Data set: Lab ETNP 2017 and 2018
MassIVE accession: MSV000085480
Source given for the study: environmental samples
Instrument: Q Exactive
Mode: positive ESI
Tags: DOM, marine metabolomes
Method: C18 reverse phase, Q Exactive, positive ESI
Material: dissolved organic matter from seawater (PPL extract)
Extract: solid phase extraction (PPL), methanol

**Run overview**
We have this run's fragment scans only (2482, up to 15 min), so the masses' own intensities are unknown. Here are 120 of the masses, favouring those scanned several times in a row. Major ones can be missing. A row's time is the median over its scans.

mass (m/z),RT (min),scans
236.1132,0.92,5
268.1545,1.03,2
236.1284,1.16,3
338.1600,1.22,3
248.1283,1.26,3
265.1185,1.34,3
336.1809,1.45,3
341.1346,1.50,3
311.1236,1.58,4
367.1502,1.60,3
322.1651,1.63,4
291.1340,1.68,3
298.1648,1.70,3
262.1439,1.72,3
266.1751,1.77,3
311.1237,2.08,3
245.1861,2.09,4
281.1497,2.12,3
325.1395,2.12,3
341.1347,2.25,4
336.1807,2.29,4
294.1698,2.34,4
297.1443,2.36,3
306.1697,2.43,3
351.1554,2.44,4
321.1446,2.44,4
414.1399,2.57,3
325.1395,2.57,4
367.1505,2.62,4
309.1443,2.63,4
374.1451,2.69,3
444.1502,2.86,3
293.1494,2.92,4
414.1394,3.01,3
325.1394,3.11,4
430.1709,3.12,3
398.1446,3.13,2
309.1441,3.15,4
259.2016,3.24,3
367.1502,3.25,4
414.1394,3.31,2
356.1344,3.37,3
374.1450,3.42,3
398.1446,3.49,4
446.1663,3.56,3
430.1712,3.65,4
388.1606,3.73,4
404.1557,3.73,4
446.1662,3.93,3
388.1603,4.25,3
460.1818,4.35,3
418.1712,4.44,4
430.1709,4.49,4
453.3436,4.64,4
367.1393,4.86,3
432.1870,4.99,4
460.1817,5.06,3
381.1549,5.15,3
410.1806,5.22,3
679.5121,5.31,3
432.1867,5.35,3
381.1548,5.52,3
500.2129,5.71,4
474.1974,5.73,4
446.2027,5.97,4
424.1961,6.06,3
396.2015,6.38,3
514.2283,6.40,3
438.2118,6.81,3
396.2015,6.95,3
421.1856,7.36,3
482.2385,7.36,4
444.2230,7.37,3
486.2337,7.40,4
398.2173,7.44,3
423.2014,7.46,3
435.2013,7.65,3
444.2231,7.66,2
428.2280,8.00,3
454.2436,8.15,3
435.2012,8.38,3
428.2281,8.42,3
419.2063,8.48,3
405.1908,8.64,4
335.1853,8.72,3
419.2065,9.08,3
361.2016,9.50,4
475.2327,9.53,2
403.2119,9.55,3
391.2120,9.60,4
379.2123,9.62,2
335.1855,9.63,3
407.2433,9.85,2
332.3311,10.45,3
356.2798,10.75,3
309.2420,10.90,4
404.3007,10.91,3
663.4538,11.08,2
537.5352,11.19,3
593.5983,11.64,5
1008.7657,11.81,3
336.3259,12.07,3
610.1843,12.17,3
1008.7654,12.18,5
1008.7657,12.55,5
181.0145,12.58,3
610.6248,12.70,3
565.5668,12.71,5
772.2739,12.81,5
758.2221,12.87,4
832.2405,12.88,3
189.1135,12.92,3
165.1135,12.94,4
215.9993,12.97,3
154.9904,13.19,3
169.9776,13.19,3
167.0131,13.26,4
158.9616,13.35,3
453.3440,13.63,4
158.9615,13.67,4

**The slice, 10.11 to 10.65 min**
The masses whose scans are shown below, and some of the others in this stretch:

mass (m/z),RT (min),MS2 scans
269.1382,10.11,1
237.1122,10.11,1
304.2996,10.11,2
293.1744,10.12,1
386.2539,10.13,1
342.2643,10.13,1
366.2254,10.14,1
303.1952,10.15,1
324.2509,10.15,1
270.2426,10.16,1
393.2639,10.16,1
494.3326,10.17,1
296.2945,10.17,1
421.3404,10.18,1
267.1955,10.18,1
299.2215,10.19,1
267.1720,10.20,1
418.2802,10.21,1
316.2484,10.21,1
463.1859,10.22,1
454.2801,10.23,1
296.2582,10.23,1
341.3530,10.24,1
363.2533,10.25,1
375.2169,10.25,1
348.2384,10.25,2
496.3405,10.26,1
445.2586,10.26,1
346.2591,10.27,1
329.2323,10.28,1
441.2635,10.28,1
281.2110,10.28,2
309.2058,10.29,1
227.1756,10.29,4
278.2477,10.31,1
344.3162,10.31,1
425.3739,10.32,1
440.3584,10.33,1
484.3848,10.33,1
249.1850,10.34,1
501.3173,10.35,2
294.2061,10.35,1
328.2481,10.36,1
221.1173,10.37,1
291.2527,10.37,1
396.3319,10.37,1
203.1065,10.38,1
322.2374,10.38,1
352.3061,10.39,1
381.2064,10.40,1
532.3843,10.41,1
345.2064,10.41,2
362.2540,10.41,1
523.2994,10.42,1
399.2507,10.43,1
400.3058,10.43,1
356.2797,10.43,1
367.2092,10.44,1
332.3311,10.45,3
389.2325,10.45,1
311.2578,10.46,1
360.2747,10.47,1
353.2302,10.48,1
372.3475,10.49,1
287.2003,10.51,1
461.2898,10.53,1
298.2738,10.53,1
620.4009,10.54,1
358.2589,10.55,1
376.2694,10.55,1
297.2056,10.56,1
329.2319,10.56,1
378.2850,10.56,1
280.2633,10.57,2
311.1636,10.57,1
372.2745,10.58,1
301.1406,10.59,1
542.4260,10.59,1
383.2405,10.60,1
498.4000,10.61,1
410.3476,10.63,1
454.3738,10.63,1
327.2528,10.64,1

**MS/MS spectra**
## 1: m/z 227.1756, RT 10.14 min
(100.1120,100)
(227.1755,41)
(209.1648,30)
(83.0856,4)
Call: Composition C12H23N2O2+; not identified further. Confidence 1.00.
Peaks: m/z 83.0856 C6H11+; m/z 100.1120 C6H14N+; m/z 209.1648 C12H21N2O+; m/z 227.1755 precursor

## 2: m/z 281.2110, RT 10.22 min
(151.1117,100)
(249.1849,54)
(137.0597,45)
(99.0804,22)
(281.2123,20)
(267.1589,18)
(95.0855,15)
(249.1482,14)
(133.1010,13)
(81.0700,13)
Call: Composition C17H29O3+; not identified further. Confidence 0.99.
Peaks: m/z 81.0700 C6H9+; m/z 95.0855 C7H11+; m/z 99.0804 C6H11O+; m/z 133.1010 C10H13+; m/z 137.0597 C8H9O2+; m/z 151.1117 C10H15O+; m/z 249.1849 C16H25O2+; m/z 281.2123 precursor

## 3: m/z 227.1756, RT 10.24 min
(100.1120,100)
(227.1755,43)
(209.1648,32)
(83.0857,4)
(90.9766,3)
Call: Composition C12H23N2O2+; not identified further. Confidence 1.00.
Peaks: m/z 83.0857 C6H11+; m/z 100.1120 C6H14N+; m/z 209.1648 C12H21N2O+; m/z 227.1755 precursor

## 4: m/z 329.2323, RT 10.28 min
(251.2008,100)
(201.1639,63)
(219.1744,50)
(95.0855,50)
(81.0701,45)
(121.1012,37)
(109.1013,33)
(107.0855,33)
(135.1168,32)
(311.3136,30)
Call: C18H33O5+; most likely C18H32O5 as [M+H]+. No structure assigned. Confidence 0.86.
Peaks: m/z 81.0701 C6H9+; m/z 95.0855 C7H11+; m/z 107.0855 C8H11+; m/z 109.1013 C8H13+; m/z 121.1012 C9H13+; m/z 135.1168 C10H15+; m/z 201.1639 C15H21+; m/z 219.1744 C15H23O+; m/z 251.2008 C16H27O2+

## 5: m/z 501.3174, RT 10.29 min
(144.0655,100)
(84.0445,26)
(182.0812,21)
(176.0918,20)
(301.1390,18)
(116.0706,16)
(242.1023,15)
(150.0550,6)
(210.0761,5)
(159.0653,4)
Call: C25H45N2O8+; most likely C25H44N2O8 as [M+H]+. No structure assigned. Confidence 0.99. Class: Carboxylic acids and derivatives.
Chance of each structure for C25H44N2O8 [M+H]+: CCCCCCCCCCCC(=O)NC(CCC(=O)NC(CCC(=O)OC)C(=O)OC)C(=O)OC (in silico), p=17%; something else, p=83%
Peaks: m/z 84.0445 C4H6NO+; m/z 116.0706 C5H10NO2+; m/z 144.0655 C6H10NO3+; m/z 150.0550 C8H8NO2+; m/z 159.0653 C7H11O4+; m/z 176.0918 C7H14NO4+; m/z 182.0812 C9H12NO3+; m/z 210.0761 C10H12NO4+; m/z 242.1023 C11H16NO5+; m/z 301.1390 C13H21N2O6+

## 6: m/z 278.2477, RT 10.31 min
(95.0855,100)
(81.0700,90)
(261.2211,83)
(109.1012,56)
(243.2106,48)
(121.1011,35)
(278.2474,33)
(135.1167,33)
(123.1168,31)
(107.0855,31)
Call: Composition C18H32NO+; not identified further. Confidence 0.96.
Peaks: m/z 81.0700 C6H9+; m/z 95.0855 C7H11+; m/z 107.0855 C8H11+; m/z 109.1012 C8H13+; m/z 121.1011 C9H13+; m/z 123.1168 C9H15+; m/z 135.1167 C10H15+; m/z 243.2106 C18H27+; m/z 261.2211 C18H29O+; m/z 278.2474 precursor

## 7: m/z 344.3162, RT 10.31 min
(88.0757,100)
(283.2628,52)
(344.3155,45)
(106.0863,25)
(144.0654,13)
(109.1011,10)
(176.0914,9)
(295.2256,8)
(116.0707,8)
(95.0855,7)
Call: C20H42NO3+; most likely C20H41NO3 as [M+H]+. No structure assigned. Confidence 0.96. Class: Fatty Acyls.
Chance of each structure for C20H41NO3 [M+H]+: N,N-bis(2-hydroxyethyl)hexadecanamide, CCCCCCCCCCCCCCCC(=O)N(CCO)CCO, p=45%; 2-(2-hydroxyethylamino)ethyl hexadecanoate, CCCCCCCCCCCCCCCC(=O)OCCNCCO (in silico), p=5%; something else, p=50%
Peaks: m/z 88.0757 C4H10NO+; m/z 95.0855 C7H11+; m/z 106.0863 C4H12NO2+; m/z 109.1011 C8H13+; m/z 116.0707 C5H10NO2+; m/z 283.2628 C18H35O2+; m/z 344.3155 precursor

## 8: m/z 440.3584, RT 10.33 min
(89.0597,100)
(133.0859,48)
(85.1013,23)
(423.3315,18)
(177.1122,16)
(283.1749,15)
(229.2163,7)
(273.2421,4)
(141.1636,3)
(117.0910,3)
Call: C22H50NO7+; most likely C22H46O7 as [M+NH4]+. No structure assigned. Confidence 1.00. Class: Organooxygen compounds.
Chance of each structure for C22H46O7 [M+NH4]+: CCCCCCCCCCOCCOCCOCCOCCOCCOCCO, p=45%; CC(C)CCCCCCCOCCOCCOCCOCCOCCOCCO, p=6%; something else, p=49%
Peaks: m/z 85.1013 C6H13+; m/z 89.0597 C4H9O2+; m/z 133.0859 C6H13O3+; m/z 177.1122 C8H17O4+; m/z 229.2163 C14H29O2+; m/z 283.1749 C12H27O7+; m/z 423.3315 C22H47O7+

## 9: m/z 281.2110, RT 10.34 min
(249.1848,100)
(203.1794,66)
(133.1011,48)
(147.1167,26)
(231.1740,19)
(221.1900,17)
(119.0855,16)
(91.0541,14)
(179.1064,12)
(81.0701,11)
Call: Composition C17H29O3+; not identified further. Confidence 1.00.
Peaks: m/z 81.0701 C6H9+; m/z 91.0541 C7H7+; m/z 119.0855 C9H11+; m/z 133.1011 C10H13+; m/z 147.1167 C11H15+; m/z 179.1064 C11H15O2+; m/z 203.1794 C15H23+; m/z 221.1900 C15H25O+; m/z 231.1740 C16H23O+; m/z 249.1848 C16H25O2+

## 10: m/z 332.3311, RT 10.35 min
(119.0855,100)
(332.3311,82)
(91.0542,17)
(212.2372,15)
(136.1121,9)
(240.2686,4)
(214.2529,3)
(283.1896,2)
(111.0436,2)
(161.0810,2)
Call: Composition C23H42N+; not identified further. Confidence 1.00. Class: Benzene and substituted derivatives.
Peaks: m/z 91.0542 C7H7+; m/z 119.0855 C9H11+; m/z 136.1121 C9H14N+; m/z 212.2372 C14H30N+; m/z 332.3311 precursor

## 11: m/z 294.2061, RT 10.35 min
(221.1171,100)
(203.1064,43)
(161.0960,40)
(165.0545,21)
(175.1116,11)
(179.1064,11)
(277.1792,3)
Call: Composition C17H28NO3+; not identified further. Confidence 1.00. Class: Benzene and substituted derivatives.
Peaks: m/z 161.0960 C11H13O+; m/z 165.0545 C9H9O3+; m/z 175.1116 C12H15O+; m/z 179.1064 C11H15O2+; m/z 221.1171 C13H17O3+

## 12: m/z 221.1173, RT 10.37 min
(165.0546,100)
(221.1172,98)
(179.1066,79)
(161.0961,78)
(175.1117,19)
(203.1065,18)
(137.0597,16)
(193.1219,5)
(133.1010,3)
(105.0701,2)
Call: Composition C13H17O3+; not identified further. Confidence 1.00.
Peaks: m/z 137.0597 C8H9O2+; m/z 161.0961 C11H13O+; m/z 165.0546 C9H9O3+; m/z 175.1117 C12H15O+; m/z 179.1066 C11H15O2+; m/z 193.1219 C12H17O2+; m/z 203.1065 C13H15O2+; m/z 221.1172 precursor

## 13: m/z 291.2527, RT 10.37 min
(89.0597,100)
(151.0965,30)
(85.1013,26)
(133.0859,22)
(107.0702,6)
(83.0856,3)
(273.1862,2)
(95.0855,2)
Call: C16H35O4+; most likely C16H34O4 as [M+H]+. No structure assigned. Confidence 1.00. Class: Organooxygen compounds.
Peaks: m/z 85.1013 C6H13+; m/z 107.0702 C4H11O3+; m/z 151.0965 C6H15O4+

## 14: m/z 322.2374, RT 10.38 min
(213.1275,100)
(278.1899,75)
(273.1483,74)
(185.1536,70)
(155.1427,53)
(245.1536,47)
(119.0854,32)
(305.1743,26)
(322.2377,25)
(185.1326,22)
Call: C19H32NO3+; most likely C19H28O3 as [M+NH4]+. No structure assigned.

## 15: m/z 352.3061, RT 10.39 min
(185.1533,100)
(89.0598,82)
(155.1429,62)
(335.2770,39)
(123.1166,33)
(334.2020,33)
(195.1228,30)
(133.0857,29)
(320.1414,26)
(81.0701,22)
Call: C18H42NO5+; most likely C18H38O5 as [M+NH4]+. No structure assigned. Confidence 0.94. Class: Organooxygen compounds.
Chance of each structure for C18H38O5 [M+NH4]+: 2-[2-[2-(2-decoxyethoxy)ethoxy]ethoxy]ethanol, CCCCCCCCCCOCCOCCOCCOCCO, p=10%; something else, p=90%
Peaks: m/z 81.0701 C6H9+; m/z 123.1166 C9H15+; m/z 155.1429 C10H19O+; m/z 185.1533 C11H21O2+; m/z 195.1228 C8H19O5+

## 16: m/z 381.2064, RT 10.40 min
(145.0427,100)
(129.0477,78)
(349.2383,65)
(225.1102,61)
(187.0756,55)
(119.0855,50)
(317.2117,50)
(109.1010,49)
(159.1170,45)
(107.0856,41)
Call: Composition C24H29O4+; not identified further. A better scan would help confirm this. Confidence 0.93.
Peaks: m/z 107.0856 C8H11+; m/z 109.1010 C8H13+; m/z 119.0855 C9H11+; m/z 159.1170 C12H15+; m/z 187.0756 C12H11O2+

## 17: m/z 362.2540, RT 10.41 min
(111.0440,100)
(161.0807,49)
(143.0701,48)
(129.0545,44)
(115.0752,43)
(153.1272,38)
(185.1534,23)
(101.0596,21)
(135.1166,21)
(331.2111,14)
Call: Composition C18H36NO6+; not identified further. Confidence 1.00. Class: Fatty Acyls.
Peaks: m/z 101.0596 C5H9O2+; m/z 111.0440 C6H7O2+; m/z 115.0752 C6H11O2+; m/z 129.0545 C6H9O3+; m/z 135.1166 C10H15+; m/z 143.0701 C7H11O3+; m/z 153.1272 C10H17O+; m/z 161.0807 C7H13O4+; m/z 185.1534 C11H21O2+; m/z 331.2111 C17H31O6+

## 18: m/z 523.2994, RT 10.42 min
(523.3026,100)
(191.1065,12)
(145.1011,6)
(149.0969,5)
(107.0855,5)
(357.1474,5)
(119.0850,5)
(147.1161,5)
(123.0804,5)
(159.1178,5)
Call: Elutes with scan 5, and together they fit one molecule, C25H44N2O8, as [M+H]+ there and [M+Na]+ here. Going by this scan only: By mass alone: 147.1161 C11H15+, 145.1011 C11H13+, 123.0804 C8H11O+, 119.0850 C9H11+, 107.0855 C8H11+.

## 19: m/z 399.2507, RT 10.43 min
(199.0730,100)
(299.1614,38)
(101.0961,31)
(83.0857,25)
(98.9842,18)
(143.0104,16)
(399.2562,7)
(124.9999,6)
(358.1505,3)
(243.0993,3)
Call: [M+H]+ of Tri(butoxyethyl)phosphate (C18H39O7P); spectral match. CCCCOCCOP(=O)(OCCOCCCC)OCCOCCCC A positional isomer or stereoisomer could give the same spectrum. (Organic phosphoric acids and derivatives).
Peaks: m/z 83.0857 C6H11+; m/z 98.9842 H4O4P+; m/z 101.0961 C6H13O+ (*CCOCCCC); m/z 124.9999 C2H6O4P+; m/z 143.0104 C2H8O5P+; m/z 199.0730 C6H16O5P+; m/z 243.0993 C8H20O6P+; m/z 299.1614 C12H28O6P+ (*OP(=O)(OCCOCCCC)OCCOCCCC)

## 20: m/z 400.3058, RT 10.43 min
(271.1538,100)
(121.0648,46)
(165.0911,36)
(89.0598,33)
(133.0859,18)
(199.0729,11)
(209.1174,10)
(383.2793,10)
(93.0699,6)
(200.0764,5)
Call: Tentatively Triton X-45(n=4), CC(C)(C)CC(C)(C)c1ccc(OCCOCCOCCOCCO)cc1 or a related isomer (C22H38O5, [M+NH4]+). Confidence 0.51.
Chance of each structure for C22H38O5 [M+NH4]+: Triton X-45(n=4), CC(C)(C)CC(C)(C)c1ccc(OCCOCCOCCOCCO)cc1, p=35%; something else, p=65%
Peaks: m/z 93.0699 C7H9+; m/z 121.0648 C8H9O+; m/z 165.0911 C10H13O2+; m/z 209.1174 C12H17O3+; m/z 271.1538 C14H23O5+; m/z 383.2793 C22H39O5+

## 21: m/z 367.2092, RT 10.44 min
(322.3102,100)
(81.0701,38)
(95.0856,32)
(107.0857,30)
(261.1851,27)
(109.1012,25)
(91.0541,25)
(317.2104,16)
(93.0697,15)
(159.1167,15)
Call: C18H32NaO6+; most likely C18H32O6 as [M+Na]+. No structure assigned. A better scan would help confirm this. Confidence 0.73.
Peaks: m/z 81.0701 C6H9+; m/z 91.0541 C7H7+; m/z 93.0697 C7H9+; m/z 95.0856 C7H11+; m/z 107.0857 C8H11+; m/z 109.1012 C8H13+; m/z 159.1167 C12H15+; m/z 261.1851 C17H25O2+

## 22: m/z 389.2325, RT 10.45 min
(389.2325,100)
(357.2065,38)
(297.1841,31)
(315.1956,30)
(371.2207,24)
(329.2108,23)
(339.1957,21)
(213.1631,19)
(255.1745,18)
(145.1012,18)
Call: Composition C23H33O5+; not identified further. Confidence 1.00.
Peaks: m/z 145.1012 C11H13+; m/z 213.1631 C16H21+; m/z 255.1745 C18H23O+; m/z 297.1841 C20H25O2+; m/z 315.1956 C20H27O3+; m/z 329.2108 C21H29O3+; m/z 339.1957 C22H27O3+; m/z 357.2065 C22H29O4+; m/z 371.2207 C23H31O4+; m/z 389.2325 precursor

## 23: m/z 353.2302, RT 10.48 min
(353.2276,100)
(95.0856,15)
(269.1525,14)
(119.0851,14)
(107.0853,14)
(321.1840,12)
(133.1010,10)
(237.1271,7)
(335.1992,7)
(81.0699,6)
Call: By mass alone: 133.1010 C10H13+, 119.0851 C9H11+, 107.0853 C8H11+, 95.0856 C7H11+, 81.0699 C6H9+.

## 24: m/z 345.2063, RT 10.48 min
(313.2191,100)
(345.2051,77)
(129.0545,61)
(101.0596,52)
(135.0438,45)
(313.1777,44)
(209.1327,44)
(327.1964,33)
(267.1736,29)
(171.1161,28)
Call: Composition C21H29O4+; not identified further. Confidence 1.00.
Peaks: m/z 101.0596 C5H9O2+; m/z 129.0545 C6H9O3+; m/z 135.0438 C8H7O2+; m/z 171.1161 C13H15+; m/z 209.1327 C16H17+; m/z 267.1736 C19H23O+; m/z 327.1964 C21H27O3+; m/z 345.2051 precursor

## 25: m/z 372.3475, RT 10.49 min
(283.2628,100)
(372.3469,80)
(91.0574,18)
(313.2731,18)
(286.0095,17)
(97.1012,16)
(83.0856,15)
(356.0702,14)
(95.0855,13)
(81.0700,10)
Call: Composition C22H46NO3+; not identified further. Confidence 0.97.
Peaks: m/z 81.0700 C6H9+; m/z 83.0856 C6H11+; m/z 95.0855 C7H11+; m/z 97.1012 C7H13+; m/z 283.2628 C18H35O2+; m/z 313.2731 C19H37O3+; m/z 372.3469 precursor

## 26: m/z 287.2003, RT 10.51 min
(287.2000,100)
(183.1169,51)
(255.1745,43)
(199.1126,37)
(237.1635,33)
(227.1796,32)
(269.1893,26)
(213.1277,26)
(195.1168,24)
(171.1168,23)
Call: Composition C19H27O2+; not identified further. Confidence 1.00.
Peaks: m/z 171.1168 C13H15+; m/z 183.1169 C14H15+; m/z 199.1126 C14H15O+; m/z 213.1277 C15H17O+; m/z 227.1796 C17H23+; m/z 237.1635 C18H21+; m/z 255.1745 C18H23O+; m/z 269.1893 C19H25O+; m/z 287.2000 precursor

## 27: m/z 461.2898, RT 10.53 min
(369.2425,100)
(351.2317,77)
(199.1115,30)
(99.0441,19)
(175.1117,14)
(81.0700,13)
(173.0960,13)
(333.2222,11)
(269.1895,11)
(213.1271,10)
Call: C27H41O6+; most likely C27H40O6 as [M+H]+. No structure assigned. Confidence 0.86.
Peaks: m/z 81.0700 C6H9+; m/z 99.0441 C5H7O2+; m/z 173.0960 C12H13O+; m/z 175.1117 C12H15O+; m/z 199.1115 C14H15O+; m/z 213.1271 C15H17O+; m/z 269.1895 C19H25O+; m/z 333.2222 C24H29O+; m/z 351.2317 C24H31O2+; m/z 369.2425 C24H33O3+

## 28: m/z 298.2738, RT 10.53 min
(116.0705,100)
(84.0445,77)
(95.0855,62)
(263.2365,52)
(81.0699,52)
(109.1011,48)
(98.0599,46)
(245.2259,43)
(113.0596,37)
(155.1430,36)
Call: Composition C18H36NO2+; not identified further. Confidence 1.00.
Peaks: m/z 81.0699 C6H9+; m/z 95.0855 C7H11+; m/z 109.1011 C8H13+; m/z 113.0596 C6H9O2+; m/z 155.1430 C10H19O+; m/z 245.2259 C18H29+; m/z 263.2365 C18H31O+

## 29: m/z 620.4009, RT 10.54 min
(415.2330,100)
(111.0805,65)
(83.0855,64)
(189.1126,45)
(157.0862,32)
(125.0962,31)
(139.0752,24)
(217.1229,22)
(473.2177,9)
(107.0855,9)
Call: Candidate ion formulas, none certain: C31H58NO11+ 0.57. If right, neutral C31H54O11, [M+NH4]+. If C31H58NO11+: assigned product ions: 415.2330 C21H35O8+, 217.1229 C14H17O2+, 189.1126 C9H17O4+, 157.0862 C8H13O3+, 139.0752 C8H11O2+, 125.0962 C8H13O+, 111.0805 C7H11O+, 107.0855 C8H11+, 83.0855 C6H11+.

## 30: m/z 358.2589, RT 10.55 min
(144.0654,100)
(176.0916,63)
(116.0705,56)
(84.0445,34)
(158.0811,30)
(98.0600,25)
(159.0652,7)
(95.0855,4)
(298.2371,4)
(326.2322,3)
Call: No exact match. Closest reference: aminoadipic-acid-C12:0, CCCCCCCCCCCC(=O)NC(CCCC(=O)O)C(=O)O ([M+H]+ 344.2431), shifted by +14.0157 (+CH2). So [M+H]+ of C19H35NO5. Suggests one more CH2 (methylated form or homolog).
Peaks: m/z 84.0445 C4H6NO+; m/z 95.0855 C7H11+; m/z 98.0600 C5H8NO+; m/z 116.0705 C5H10NO2+; m/z 144.0654 C6H10NO3+; m/z 158.0811 C7H12NO3+; m/z 159.0652 C7H11O4+; m/z 176.0916 C7H14NO4+; m/z 298.2371 C17H32NO3+; m/z 326.2322 C18H32NO4+

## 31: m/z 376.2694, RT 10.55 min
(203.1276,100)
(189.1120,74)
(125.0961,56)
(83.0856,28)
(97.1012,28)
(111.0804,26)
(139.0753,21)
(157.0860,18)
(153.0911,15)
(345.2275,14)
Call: Composition C19H38NO6+; not identified further. Confidence 1.00.
Peaks: m/z 83.0856 C6H11+; m/z 97.1012 C7H13+; m/z 111.0804 C7H11O+; m/z 125.0961 C8H13O+; m/z 139.0753 C8H11O2+; m/z 153.0911 C9H13O2+; m/z 157.0860 C8H13O3+; m/z 189.1120 C9H17O4+; m/z 203.1276 C10H19O4+; m/z 345.2275 C18H33O6+

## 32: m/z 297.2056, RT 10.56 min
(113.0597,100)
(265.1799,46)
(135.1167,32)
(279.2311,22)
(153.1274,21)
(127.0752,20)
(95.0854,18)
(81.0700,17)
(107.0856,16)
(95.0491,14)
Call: Composition C17H29O4+; not identified further. Confidence 0.90.
Peaks: m/z 81.0700 C6H9+; m/z 95.0491 C6H7O+; m/z 95.0854 C7H11+; m/z 107.0856 C8H11+; m/z 113.0597 C6H9O2+; m/z 127.0752 C7H11O2+; m/z 135.1167 C10H15+; m/z 153.1274 C10H17O+; m/z 265.1799 C16H25O3+

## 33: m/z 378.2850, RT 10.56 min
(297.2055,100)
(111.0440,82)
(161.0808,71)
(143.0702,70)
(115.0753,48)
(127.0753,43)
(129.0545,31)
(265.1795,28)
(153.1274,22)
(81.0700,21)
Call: C19H40NO6+; most likely C19H36O6 as [M+NH4]+. No structure assigned. Confidence 0.92.
Peaks: m/z 81.0700 C6H9+; m/z 111.0440 C6H7O2+; m/z 115.0753 C6H11O2+; m/z 127.0753 C7H11O2+; m/z 129.0545 C6H9O3+; m/z 143.0702 C7H11O3+; m/z 153.1274 C10H17O+; m/z 161.0808 C7H13O4+; m/z 265.1795 C16H25O3+; m/z 297.2055 C17H29O4+

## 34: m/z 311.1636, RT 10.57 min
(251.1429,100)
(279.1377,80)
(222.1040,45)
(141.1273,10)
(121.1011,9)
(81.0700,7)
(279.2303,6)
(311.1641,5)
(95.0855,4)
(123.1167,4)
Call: Composition C20H23O3+; not identified further. Confidence 0.99.
Peaks: m/z 81.0700 C6H9+; m/z 121.1011 C9H13+; m/z 141.1273 C9H17O+; m/z 222.1040 C16H14O+•; m/z 251.1429 C18H19O+; m/z 279.1377 C19H19O2+; m/z 311.1641 precursor

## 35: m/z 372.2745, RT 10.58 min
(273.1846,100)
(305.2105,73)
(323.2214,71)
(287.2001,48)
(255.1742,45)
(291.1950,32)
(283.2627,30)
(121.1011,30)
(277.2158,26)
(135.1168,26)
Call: Composition C20H38NO5+; not identified further. Confidence 1.00.
Peaks: m/z 121.1011 C9H13+; m/z 135.1168 C10H15+; m/z 255.1742 C18H23O+; m/z 273.1846 C18H25O2+; m/z 277.2158 C18H29O2+; m/z 283.2627 C18H35O2+; m/z 287.2001 C19H27O2+; m/z 291.1950 C18H27O3+; m/z 305.2105 C19H29O3+; m/z 323.2214 C19H31O4+

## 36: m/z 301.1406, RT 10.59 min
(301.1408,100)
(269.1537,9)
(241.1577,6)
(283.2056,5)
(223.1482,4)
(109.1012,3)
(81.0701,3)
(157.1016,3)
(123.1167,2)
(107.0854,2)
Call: C16H22NaO4+; most likely C16H22O4 as [M+Na]+. No structure assigned. Confidence 0.88.
Peaks: m/z 81.0701 C6H9+; m/z 107.0854 C8H11+; m/z 109.1012 C8H13+; m/z 123.1167 C9H15+; m/z 157.1016 C12H13+; m/z 301.1408 precursor

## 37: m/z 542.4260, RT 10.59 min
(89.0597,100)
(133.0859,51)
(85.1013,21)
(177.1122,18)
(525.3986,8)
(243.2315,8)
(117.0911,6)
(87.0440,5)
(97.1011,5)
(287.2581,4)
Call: Level 3: related to the [M+NH4]+ ion of Polidocanol, CCCCCCCCCCCCOCCOCCOCCOCCOCCOCCOCCOCCOCCO, with -C3H6O (-58.0419 Da). Likely C27H56O9, observed as [M+NH4]+. The link is tentative.
Peaks: m/z 85.1013 C6H13+; m/z 87.0440 C4H7O2+; m/z 89.0597 C4H9O2+; m/z 97.1011 C7H13+; m/z 117.0911 C6H13O2+; m/z 133.0859 C6H13O3+; m/z 177.1122 C8H17O4+; m/z 243.2315 C15H31O2+; m/z 525.3986 C27H57O9+

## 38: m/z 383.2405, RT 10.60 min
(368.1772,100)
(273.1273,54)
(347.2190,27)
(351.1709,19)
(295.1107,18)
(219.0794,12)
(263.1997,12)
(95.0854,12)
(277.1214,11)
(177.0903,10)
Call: Comes out with scan 33, and together they fit one molecule, C19H36O6, as [M+NH4]+ there and [M+Na]+ here. So this ion is probably C19H36NaO6+.

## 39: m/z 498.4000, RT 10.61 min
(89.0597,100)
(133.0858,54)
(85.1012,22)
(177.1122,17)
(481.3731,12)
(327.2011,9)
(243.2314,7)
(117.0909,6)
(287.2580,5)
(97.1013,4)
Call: Tentatively CCCCCCCCCCCOCCOCCOCCOCCOCCOCCOCCO or a related isomer (C25H52O8, [M+NH4]+). Confidence 0.56. Class: Organooxygen compounds.
Peaks: m/z 85.1012 C6H13+; m/z 89.0597 C4H9O2+; m/z 97.1013 C7H13+; m/z 117.0909 C6H13O2+; m/z 133.0858 C6H13O3+; m/z 177.1122 C8H17O4+; m/z 243.2314 C15H31O2+; m/z 327.2011 C14H31O8+; m/z 481.3731 C25H53O8+

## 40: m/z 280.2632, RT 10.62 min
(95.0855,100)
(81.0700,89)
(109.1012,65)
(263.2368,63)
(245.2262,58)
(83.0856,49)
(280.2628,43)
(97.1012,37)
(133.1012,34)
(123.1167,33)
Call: Probably FA 18:2 amide, C18H33NO, as [M+H]+. Confidence 0.79.
Peaks: m/z 81.0700 C6H9+; m/z 83.0856 C6H11+; m/z 95.0855 C7H11+; m/z 97.1012 C7H13+; m/z 109.1012 C8H13+; m/z 123.1167 C9H15+; m/z 133.1012 C10H13+; m/z 245.2262 C18H29+; m/z 263.2368 C18H31O+; m/z 280.2628 precursor

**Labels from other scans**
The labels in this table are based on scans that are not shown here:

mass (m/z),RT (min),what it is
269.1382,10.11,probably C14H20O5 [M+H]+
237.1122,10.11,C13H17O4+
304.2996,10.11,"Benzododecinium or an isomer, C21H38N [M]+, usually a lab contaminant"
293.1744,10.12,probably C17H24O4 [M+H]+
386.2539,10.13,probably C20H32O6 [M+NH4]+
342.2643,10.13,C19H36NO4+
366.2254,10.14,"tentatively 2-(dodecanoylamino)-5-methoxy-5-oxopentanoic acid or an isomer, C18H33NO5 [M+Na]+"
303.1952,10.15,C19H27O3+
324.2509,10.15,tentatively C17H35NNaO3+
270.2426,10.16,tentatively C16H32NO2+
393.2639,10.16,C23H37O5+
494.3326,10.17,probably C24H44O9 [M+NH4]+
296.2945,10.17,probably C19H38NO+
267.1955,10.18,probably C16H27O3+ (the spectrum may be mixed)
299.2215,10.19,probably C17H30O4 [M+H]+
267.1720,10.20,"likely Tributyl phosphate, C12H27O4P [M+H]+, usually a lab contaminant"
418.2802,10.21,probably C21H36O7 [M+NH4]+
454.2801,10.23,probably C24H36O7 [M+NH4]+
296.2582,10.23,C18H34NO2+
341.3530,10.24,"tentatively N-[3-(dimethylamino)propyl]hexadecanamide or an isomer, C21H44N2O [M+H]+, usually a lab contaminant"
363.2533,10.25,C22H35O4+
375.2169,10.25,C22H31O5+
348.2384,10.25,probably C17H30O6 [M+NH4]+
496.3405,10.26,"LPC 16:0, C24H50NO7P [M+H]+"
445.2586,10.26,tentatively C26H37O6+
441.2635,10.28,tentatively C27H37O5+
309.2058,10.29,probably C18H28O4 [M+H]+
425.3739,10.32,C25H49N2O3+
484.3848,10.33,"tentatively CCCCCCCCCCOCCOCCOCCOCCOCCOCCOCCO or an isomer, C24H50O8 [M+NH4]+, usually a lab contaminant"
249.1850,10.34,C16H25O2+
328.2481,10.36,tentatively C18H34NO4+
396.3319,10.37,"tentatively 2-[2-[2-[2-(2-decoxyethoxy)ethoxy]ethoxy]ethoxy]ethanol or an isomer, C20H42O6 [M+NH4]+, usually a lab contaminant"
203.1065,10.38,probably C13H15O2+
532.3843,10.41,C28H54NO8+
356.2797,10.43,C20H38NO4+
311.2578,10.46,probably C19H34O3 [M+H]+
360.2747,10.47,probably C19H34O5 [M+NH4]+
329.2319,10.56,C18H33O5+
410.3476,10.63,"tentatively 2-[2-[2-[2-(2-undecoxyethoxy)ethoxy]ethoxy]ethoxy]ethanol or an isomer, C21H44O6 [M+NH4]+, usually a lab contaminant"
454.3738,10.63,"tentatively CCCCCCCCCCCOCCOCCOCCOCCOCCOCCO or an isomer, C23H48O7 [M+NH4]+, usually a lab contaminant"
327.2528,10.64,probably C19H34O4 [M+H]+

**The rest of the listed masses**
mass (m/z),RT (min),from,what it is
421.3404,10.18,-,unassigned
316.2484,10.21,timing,probably [M+NH4]+ of the molecule that gives 299.2215 (C17H30O4)
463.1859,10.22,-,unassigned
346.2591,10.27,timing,probably [M+NH4]+ of the molecule that gives 329.2323 (C18H32O5)
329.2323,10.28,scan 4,probably C18H32O5 [M+H]+
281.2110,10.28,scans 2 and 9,C17H29O3+
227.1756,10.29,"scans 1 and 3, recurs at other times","C12H23N2O2+ (perhaps background, or a peak's tail)"
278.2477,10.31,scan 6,C18H32NO+
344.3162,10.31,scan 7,probably C20H41NO3 [M+H]+
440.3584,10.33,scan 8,probably C22H46O7 [M+NH4]+
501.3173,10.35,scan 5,probably C25H44N2O8 [M+H]+
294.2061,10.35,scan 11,C17H28NO3+
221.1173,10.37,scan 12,C13H17O3+
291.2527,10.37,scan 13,probably C16H34O4 [M+H]+
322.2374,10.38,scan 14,probably C19H28O3 [M+NH4]+
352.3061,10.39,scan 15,probably C18H38O5 [M+NH4]+
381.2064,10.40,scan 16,probably C24H29O4+
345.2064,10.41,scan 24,C21H29O4+
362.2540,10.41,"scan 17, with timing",probably [M+NH4]+ of the molecule that gives 367.2092 (C18H32O6)
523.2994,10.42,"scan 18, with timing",probably [M+Na]+ of the molecule that gives 501.3173 (C25H44N2O8)
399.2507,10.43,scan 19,"putatively Tri(butoxyethyl)phosphate, C18H39O7P [M+H]+, usually a lab contaminant"
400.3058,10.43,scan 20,"tentatively Triton X-45(n=4) or an isomer, C22H38O5 [M+NH4]+, usually a lab contaminant"
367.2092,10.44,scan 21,probably C18H32O6 [M+Na]+
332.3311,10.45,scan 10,C23H42N+
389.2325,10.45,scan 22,C23H33O5+
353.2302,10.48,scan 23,unassigned
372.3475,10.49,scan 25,C22H46NO3+
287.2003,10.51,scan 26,C19H27O2+
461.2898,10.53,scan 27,probably C27H40O6 [M+H]+
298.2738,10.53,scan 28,C18H36NO2+
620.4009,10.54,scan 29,unassigned
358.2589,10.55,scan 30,probably C19H35NO5 [M+H]+
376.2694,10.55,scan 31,C19H38NO6+
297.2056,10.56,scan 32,C17H29O4+
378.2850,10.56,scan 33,probably C19H36O6 [M+NH4]+
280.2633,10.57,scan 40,"likely FA 18:2 amide, C18H33NO [M+H]+"
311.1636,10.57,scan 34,C20H23O3+
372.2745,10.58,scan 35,C20H38NO5+
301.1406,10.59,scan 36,probably C16H22O4 [M+Na]+
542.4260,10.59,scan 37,probably C27H56O9 [M+NH4]+
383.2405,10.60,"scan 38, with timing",probably [M+Na]+ of the molecule that gives 378.2850 (C19H36O6)
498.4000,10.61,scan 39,"tentatively CCCCCCCCCCCOCCOCCOCCOCCOCCOCCOCCO or an isomer, C25H52O8 [M+NH4]+, usually a lab contaminant"

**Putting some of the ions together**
- At 10.19 min, 2 masses probably come from one molecule, C17H30O4: 299.2215 [M+H]+ and 316.2484 [M+NH4]+.
- At 10.28 min, 2 masses probably come from one molecule, C18H32O5: 329.2323 [M+H]+ and 346.2591 [M+NH4]+.
- At 10.35 min, 2 masses probably come from one molecule, C25H44N2O8: 501.3173 [M+H]+ and 523.2994 [M+Na]+.
- At 10.44 min, 2 masses probably come from one molecule, C18H32O6: 367.2092 [M+Na]+ and 362.2540 [M+NH4]+.
- At 10.56 min, 2 masses probably come from one molecule, C19H36O6: 378.2850 [M+NH4]+ and 383.2405 [M+Na]+.